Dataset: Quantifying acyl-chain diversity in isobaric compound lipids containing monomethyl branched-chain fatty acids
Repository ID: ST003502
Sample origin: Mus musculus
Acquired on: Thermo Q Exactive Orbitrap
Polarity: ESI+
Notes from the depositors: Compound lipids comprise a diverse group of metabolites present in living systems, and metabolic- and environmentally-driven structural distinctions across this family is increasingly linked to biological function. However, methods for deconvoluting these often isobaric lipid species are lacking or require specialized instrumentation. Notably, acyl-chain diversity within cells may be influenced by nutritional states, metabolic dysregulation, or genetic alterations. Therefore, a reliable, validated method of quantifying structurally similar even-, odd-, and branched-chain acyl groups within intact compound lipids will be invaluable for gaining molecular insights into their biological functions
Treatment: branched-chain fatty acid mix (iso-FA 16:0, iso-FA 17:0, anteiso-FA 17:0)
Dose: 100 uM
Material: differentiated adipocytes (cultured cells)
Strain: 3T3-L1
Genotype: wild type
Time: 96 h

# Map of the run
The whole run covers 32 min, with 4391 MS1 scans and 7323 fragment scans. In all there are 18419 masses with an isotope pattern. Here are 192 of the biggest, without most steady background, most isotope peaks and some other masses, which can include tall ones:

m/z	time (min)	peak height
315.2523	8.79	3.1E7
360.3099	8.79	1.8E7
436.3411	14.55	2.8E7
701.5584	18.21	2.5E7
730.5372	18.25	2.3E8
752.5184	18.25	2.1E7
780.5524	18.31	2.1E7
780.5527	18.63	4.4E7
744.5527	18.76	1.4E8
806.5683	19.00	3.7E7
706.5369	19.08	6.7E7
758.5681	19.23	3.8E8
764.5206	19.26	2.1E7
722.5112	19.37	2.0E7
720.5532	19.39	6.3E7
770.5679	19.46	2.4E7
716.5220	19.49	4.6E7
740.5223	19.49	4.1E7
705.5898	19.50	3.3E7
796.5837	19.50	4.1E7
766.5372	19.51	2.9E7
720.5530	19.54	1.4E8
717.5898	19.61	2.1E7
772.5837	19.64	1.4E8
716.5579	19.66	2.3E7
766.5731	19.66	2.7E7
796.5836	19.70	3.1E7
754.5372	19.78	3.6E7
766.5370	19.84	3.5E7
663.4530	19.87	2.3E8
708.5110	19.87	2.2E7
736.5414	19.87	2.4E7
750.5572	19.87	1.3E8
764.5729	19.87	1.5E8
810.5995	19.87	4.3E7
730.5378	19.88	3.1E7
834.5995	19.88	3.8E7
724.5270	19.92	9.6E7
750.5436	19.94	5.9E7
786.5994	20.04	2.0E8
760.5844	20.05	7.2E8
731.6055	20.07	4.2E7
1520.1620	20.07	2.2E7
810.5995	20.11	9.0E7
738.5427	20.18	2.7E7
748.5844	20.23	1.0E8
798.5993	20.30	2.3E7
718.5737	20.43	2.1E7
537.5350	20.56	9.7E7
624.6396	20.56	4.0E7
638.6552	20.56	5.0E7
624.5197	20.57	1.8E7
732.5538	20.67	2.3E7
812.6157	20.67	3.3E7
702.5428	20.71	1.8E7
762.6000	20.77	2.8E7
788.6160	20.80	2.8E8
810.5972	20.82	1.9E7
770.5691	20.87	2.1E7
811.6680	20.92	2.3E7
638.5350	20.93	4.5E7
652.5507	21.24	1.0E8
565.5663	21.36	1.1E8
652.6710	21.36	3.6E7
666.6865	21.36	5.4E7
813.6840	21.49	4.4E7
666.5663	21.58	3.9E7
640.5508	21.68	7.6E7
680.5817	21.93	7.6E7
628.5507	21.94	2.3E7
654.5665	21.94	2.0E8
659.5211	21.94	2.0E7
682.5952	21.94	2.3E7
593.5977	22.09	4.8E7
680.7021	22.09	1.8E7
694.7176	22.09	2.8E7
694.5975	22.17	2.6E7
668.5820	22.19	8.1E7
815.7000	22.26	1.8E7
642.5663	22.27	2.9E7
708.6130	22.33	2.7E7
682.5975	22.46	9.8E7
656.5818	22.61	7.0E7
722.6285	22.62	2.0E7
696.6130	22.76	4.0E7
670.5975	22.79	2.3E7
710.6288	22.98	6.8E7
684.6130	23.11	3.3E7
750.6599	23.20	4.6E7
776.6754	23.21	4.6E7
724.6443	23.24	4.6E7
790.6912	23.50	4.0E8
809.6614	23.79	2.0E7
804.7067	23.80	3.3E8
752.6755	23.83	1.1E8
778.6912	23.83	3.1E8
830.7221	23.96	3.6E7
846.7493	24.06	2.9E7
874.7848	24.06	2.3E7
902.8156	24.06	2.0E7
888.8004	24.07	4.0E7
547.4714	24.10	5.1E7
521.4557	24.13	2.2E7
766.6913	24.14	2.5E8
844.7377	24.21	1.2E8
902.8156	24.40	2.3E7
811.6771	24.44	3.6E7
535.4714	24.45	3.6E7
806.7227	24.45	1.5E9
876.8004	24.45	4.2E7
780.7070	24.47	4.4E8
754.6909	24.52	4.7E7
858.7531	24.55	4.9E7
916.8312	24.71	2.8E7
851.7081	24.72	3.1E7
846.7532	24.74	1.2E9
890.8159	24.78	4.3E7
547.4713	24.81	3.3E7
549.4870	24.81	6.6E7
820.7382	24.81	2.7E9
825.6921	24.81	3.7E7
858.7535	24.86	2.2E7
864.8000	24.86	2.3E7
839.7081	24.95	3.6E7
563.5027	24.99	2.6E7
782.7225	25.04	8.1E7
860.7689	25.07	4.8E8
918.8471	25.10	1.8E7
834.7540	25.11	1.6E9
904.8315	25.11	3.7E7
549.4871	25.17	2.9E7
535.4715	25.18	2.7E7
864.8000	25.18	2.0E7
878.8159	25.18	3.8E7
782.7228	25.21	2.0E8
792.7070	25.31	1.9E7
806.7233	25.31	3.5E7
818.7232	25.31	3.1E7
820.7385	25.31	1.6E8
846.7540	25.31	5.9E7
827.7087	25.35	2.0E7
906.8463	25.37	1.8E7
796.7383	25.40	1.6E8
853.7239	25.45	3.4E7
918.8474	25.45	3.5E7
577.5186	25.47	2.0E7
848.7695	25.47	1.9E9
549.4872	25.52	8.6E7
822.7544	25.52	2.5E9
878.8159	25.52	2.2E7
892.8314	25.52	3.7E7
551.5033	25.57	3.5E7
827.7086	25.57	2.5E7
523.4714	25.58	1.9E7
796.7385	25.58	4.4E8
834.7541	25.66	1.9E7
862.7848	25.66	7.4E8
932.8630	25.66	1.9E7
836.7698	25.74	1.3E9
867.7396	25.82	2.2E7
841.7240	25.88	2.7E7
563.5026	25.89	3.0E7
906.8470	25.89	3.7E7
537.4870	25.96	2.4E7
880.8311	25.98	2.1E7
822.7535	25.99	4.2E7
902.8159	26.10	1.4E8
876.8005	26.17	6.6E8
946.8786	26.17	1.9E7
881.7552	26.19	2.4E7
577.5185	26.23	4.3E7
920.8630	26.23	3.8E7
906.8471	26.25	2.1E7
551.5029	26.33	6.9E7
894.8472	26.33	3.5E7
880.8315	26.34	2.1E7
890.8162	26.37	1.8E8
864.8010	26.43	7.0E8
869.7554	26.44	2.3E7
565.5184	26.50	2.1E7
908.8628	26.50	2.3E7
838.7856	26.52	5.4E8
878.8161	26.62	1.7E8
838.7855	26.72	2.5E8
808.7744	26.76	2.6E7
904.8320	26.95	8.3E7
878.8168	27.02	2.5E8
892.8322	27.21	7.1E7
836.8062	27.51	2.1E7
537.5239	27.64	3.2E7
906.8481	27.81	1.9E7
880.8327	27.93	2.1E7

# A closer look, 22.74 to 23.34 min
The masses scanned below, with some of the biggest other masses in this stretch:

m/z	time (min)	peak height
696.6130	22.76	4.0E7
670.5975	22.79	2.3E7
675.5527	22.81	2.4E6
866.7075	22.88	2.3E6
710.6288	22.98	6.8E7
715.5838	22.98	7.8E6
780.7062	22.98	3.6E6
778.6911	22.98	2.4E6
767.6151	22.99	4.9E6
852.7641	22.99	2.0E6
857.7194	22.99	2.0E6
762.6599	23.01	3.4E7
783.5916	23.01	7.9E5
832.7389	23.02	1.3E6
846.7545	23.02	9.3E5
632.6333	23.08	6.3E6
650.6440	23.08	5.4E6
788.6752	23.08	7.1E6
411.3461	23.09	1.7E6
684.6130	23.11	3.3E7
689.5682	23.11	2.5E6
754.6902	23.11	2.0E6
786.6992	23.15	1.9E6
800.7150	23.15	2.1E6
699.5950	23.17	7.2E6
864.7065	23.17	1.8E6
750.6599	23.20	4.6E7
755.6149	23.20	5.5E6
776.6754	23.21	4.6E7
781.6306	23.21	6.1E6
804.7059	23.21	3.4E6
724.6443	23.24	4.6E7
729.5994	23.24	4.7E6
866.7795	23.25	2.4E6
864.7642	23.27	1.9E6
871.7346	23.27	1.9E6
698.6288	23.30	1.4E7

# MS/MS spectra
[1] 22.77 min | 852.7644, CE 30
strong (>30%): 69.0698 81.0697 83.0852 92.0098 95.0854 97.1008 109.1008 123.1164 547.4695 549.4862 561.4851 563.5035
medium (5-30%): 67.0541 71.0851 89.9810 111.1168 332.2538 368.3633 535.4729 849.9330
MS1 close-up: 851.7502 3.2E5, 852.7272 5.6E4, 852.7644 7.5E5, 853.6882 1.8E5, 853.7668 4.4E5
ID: Likely formula C52H98O7 ([M+NH4]+, ion C52H102NO7+). Class: Glycerolipids.
Peak assignments: 67.0541 = C5H7+; 69.0698 = C5H9+; 71.0851 = C5H11+; 81.0697 = C6H9+; 83.0852 = C6H11+; 95.0854 = C7H11+; 97.1008 = C7H13+; 109.1008 = C8H13+; 111.1168 = C8H15+; 123.1164 = C9H15+; 549.4862 = C35H65O4+; 563.5035 = C36H67O4+

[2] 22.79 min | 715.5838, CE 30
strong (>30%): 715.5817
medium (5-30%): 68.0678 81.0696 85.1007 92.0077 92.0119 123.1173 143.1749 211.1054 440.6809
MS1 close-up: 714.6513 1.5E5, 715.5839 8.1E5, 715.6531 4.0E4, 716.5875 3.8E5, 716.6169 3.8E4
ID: Composition C43H80NaO6+; not identified further. This scan alone may not settle the call.

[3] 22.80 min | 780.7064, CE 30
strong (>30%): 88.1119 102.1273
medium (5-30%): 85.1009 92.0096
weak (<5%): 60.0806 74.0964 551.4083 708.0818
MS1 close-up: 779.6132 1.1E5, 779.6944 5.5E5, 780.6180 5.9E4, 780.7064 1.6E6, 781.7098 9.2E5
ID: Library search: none. Formula: undetermined. By mass alone: 102.1273 C6H16N+, 88.1119 C5H14N+, 85.1009 C6H13+.

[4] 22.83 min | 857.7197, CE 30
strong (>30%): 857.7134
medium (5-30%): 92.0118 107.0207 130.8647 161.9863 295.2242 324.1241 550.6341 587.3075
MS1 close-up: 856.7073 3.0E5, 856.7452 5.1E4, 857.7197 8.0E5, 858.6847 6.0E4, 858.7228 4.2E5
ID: Comes out with scan 1, and together they fit one molecule, C52H98O7, as [M+NH4]+ there and [M+Na]+ here. The ion is then C52H98NaO7+.

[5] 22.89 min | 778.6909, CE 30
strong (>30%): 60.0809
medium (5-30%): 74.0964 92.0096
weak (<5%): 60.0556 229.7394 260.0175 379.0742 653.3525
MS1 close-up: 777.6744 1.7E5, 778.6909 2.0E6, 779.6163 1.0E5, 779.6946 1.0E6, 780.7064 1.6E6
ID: Tentative composition C48H92NO6+.

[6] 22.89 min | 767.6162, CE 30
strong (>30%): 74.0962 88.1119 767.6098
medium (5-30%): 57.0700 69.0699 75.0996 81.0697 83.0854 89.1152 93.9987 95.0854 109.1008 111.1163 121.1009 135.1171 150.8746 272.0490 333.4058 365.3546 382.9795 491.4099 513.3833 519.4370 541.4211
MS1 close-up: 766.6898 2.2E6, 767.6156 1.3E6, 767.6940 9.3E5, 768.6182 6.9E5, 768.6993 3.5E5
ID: Tentative composition C47H84NaO6+. Some main peaks are unassigned, so the spectrum may be mixed.

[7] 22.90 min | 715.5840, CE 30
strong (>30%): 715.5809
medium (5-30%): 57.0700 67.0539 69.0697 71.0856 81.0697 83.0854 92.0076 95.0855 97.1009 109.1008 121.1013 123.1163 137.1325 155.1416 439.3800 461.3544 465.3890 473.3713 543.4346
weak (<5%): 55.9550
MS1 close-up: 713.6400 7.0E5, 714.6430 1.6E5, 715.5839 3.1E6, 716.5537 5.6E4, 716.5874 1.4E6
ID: Likely formula C43H80O6 ([M+Na]+, ion C43H80NaO6+). Class: Glycerolipids.
Peak assignments: 57.0700 = C4H9+; 67.0539 = C5H7+; 69.0697 = C5H9+; 71.0856 = C5H11+; 81.0697 = C6H9+; 83.0854 = C6H11+; 95.0855 = C7H11+; 97.1009 = C7H13+; 109.1008 = C8H13+; 121.1013 = C9H13+; 123.1163 = C9H15+; 137.1325 = C10H17+; 465.3890 = C27H54NaO4+; 715.5809 = precursor

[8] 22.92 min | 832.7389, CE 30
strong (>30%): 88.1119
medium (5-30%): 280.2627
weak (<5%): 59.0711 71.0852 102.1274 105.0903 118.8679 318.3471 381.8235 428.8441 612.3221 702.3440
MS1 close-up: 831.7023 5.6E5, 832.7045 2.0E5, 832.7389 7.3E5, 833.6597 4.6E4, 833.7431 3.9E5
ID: Tentative composition C52H98NO6+. This scan alone may not settle the call.
Peak assignments: 88.1119 = C5H14N+; 280.2627 = C18H34NO+

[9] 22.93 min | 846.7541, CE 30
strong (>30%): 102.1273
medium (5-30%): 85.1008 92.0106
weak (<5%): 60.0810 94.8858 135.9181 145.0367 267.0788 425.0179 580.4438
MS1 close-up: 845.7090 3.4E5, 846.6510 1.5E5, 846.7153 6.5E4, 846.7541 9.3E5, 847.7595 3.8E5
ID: Tentative composition C53H100NO6+.
Peak assignments: 85.1008 = C6H13+

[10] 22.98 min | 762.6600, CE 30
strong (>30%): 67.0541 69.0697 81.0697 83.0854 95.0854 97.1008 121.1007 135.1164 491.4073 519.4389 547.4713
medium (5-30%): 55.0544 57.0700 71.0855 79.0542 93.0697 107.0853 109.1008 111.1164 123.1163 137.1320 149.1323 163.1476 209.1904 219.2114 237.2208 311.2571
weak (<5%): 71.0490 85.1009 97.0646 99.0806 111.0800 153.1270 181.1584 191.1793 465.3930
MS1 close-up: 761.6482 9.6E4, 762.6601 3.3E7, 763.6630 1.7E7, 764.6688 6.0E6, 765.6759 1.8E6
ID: Appears at about the same time as scan 6, and the two masses fit one molecule, C47H84O6, as [M+Na]+ there and [M+NH4]+ here. Lipid: TG 44:3 (C47H84O6, [M+NH4]+). Only the total of carbons and double bonds is known.
Peak assignments: 55.0544 = C4H7+; 57.0700 = C4H9+; 67.0541 = C5H7+; 69.0697 = C5H9+; 71.0490 = C4H7O+; 71.0855 = C5H11+; 79.0542 = C6H7+; 81.0697 = C6H9+; 83.0854 = C6H11+; 85.1009 = C6H13+; 93.0697 = C7H9+; 95.0854 = C7H11+; 97.0646 = C6H9O+; 97.1008 = C7H13+; 99.0806 = C6H11O+; 107.0853 = C8H11+; 109.1008 = C8H13+; 111.0800 = C7H11O+; 111.1164 = C8H15+; 121.1007 = C9H13+; 123.1163 = C9H15+; 135.1164 = C10H15+; 137.1320 = C10H17+; 149.1323 = C11H17+; 153.1270 = C10H17O+; 163.1476 = C12H19+; 181.1584 = C12H21O+; 191.1793 = C14H23+; 209.1904 = C14H25O+; 237.2208 = C16H29O+; 311.2571 = C19H35O3+; 491.4073 = C31H55O4+; 519.4389 = C33H59O4+; 547.4713 = C35H63O4+

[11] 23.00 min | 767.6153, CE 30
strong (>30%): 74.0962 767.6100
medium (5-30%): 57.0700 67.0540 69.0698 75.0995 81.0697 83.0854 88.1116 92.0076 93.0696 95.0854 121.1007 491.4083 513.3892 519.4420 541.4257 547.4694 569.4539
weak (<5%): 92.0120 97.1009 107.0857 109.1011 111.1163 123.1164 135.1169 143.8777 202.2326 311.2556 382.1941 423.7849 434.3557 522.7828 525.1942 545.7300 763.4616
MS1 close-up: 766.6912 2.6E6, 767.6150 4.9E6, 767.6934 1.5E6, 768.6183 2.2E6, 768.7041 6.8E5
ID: Appears at about the same time as scan 10, and together they fit one molecule, C47H84O6, as [M+NH4]+ there and [M+Na]+ here. So this ion is probably C47H84NaO6+.

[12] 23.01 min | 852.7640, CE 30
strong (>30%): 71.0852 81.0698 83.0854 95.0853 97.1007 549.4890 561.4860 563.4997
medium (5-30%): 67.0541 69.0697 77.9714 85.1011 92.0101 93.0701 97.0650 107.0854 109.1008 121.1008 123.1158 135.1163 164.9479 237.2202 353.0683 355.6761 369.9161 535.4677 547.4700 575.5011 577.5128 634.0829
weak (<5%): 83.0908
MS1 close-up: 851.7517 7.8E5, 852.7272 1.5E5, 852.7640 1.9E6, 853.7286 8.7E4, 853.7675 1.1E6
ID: Tentative composition C52H102NO7+. Class: Glycerolipids.
Peak assignments: 67.0541 = C5H7+; 69.0697 = C5H9+; 71.0852 = C5H11+; 81.0698 = C6H9+; 83.0854 = C6H11+; 85.1011 = C6H13+; 93.0701 = C7H9+; 95.0853 = C7H11+; 97.0650 = C6H9O+; 97.1007 = C7H13+; 107.0854 = C8H11+; 109.1008 = C8H13+; 121.1008 = C9H13+; 123.1158 = C9H15+; 135.1163 = C10H15+; 237.2202 = C16H29O+

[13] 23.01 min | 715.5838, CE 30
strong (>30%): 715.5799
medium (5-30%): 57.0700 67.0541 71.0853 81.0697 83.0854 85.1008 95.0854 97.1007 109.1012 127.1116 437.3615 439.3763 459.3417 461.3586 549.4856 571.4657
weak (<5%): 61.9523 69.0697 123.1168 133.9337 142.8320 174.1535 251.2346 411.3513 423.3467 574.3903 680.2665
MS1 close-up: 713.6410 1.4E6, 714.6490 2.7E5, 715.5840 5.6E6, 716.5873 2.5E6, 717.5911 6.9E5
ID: Tentative composition C43H80NaO6+.
Peak assignments: 57.0700 = C4H9+; 67.0541 = C5H7+; 69.0697 = C5H9+; 71.0853 = C5H11+; 81.0697 = C6H9+; 83.0854 = C6H11+; 85.1008 = C6H13+; 95.0854 = C7H11+; 97.1007 = C7H13+; 109.1012 = C8H13+; 123.1168 = C9H15+; 127.1116 = C8H15O+; 251.2346 = C15H32NaO+; 423.3467 = C26H47O4+; 437.3615 = C27H49O4+; 439.3763 = C27H51O4+; 459.3417 = C27H48NaO4+; 461.3586 = C27H50NaO4+; 715.5799 = precursor

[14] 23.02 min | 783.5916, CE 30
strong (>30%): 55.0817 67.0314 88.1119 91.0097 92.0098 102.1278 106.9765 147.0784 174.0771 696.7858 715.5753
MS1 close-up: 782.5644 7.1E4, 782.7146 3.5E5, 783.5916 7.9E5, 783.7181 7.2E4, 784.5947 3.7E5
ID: Elutes with scan 10, and together they fit one molecule, C47H84O6, as [M+NH4]+ there and [M+K]+ here. So this ion is probably C47H84KO6+.

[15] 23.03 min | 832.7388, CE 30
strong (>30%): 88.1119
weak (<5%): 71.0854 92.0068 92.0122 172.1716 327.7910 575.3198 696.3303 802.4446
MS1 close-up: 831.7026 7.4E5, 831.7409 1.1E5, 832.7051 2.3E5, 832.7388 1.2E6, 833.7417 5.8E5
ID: Tentative composition C52H98NO6+.
Peak assignments: 71.0854 = C5H11+

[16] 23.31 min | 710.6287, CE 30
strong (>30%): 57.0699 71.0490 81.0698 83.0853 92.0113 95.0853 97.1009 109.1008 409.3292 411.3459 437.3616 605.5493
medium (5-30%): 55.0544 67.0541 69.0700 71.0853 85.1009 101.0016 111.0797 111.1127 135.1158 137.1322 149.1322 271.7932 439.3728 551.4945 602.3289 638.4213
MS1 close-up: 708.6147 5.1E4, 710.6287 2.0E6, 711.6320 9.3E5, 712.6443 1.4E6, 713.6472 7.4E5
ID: This mass peaks at the same time as that of scan 7, and the two masses fit one molecule, C43H80O6, as [M+Na]+ there and [M+NH4]+ here. The ion is then C43H84NO6+.
Peak assignments: 55.0544 = C4H7+; 57.0699 = C4H9+; 67.0541 = C5H7+; 69.0700 = C5H9+; 71.0490 = C4H7O+; 71.0853 = C5H11+; 81.0698 = C6H9+; 83.0853 = C6H11+; 85.1009 = C6H13+; 95.0853 = C7H11+; 97.1009 = C7H13+; 109.1008 = C8H13+; 111.0797 = C7H11O+; 135.1158 = C10H15+; 137.1322 = C10H17+; 149.1322 = C11H17+; 409.3292 = C25H45O4+; 411.3459 = C25H47O4+; 437.3616 = C27H49O4+; 605.5493 = C39H73O4+

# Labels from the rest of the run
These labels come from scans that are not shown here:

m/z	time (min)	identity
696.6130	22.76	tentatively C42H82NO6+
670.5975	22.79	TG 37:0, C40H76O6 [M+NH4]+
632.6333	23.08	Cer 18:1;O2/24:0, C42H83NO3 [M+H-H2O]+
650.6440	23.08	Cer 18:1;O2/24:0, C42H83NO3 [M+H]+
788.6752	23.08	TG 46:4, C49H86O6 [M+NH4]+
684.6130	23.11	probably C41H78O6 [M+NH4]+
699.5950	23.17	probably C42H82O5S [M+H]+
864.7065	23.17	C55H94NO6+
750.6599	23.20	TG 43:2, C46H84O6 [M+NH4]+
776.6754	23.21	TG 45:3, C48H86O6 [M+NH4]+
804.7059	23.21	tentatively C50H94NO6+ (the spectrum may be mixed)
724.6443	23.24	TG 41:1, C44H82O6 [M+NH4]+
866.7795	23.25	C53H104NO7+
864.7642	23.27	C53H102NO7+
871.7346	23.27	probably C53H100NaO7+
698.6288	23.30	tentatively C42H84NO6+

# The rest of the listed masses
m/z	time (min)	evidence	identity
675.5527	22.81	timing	probably [M+Na]+ of the molecule that gives 670.5975 (TG 37:0)
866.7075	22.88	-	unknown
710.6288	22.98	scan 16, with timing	probably [M+NH4]+ of the molecule that gives 715.5838 (C43H80O6)
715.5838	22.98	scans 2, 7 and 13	probably C43H80O6 [M+Na]+
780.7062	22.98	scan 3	unknown
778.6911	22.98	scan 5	tentatively C48H92NO6+
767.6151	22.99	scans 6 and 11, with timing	probably [M+Na]+ of the molecule that gives 762.6599 (TG 44:3)
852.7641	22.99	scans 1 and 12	probably C52H98O7 [M+NH4]+
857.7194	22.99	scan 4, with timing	probably [M+Na]+ of the molecule that gives 852.7641 (C52H98O7)
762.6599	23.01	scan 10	TG 44:3, C47H84O6 [M+NH4]+
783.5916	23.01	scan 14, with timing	probably [M+K]+ of the molecule that gives 762.6599 (TG 44:3)
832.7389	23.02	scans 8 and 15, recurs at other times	tentatively C52H98NO6+ (perhaps background, or a peak's tail)
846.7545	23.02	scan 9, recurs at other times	tentatively C53H100NO6+ (perhaps background, or a peak's tail)
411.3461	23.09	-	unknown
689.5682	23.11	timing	probably [M+Na]+ of the molecule that gives 684.6130 (C41H78O6)
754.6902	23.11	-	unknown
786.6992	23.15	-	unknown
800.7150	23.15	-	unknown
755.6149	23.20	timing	probably [M+Na]+ of the molecule that gives 750.6599 (TG 43:2)
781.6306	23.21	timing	probably [M+Na]+ of the molecule that gives 776.6754 (TG 45:3)
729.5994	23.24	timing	probably [M+Na]+ of the molecule that gives 724.6443 (TG 41:1)

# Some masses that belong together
- At 22.79 min, 2 masses probably come from one molecule, TG 37:0 (C40H76O6): 670.5975 [M+NH4]+ and 675.5527 [M+Na]+.
- At 22.98 min, 2 masses probably come from one molecule, C43H80O6: 715.5838 [M+Na]+ and 710.6288 [M+NH4]+.
- At 22.99 min, 2 masses probably come from one molecule, C52H98O7: 852.7641 [M+NH4]+ and 857.7194 [M+Na]+.
- At 23.01 min, 3 masses probably come from one molecule, TG 44:3 (C47H84O6): 762.6599 [M+NH4]+, 767.6151 [M+Na]+ and 783.5916 [M+K]+.
- At 23.11 min, 2 masses probably come from one molecule, C41H78O6: 684.6130 [M+NH4]+ and 689.5682 [M+Na]+.
- At 23.20 min, 2 masses probably come from one molecule, TG 43:2 (C46H84O6): 750.6599 [M+NH4]+ and 755.6149 [M+Na]+.
- At 23.21 min, 2 masses probably come from one molecule, TG 45:3 (C48H86O6): 776.6754 [M+NH4]+ and 781.6306 [M+Na]+.
- At 23.24 min, 2 masses probably come from one molecule, TG 41:1 (C44H82O6): 724.6443 [M+NH4]+ and 729.5994 [M+Na]+.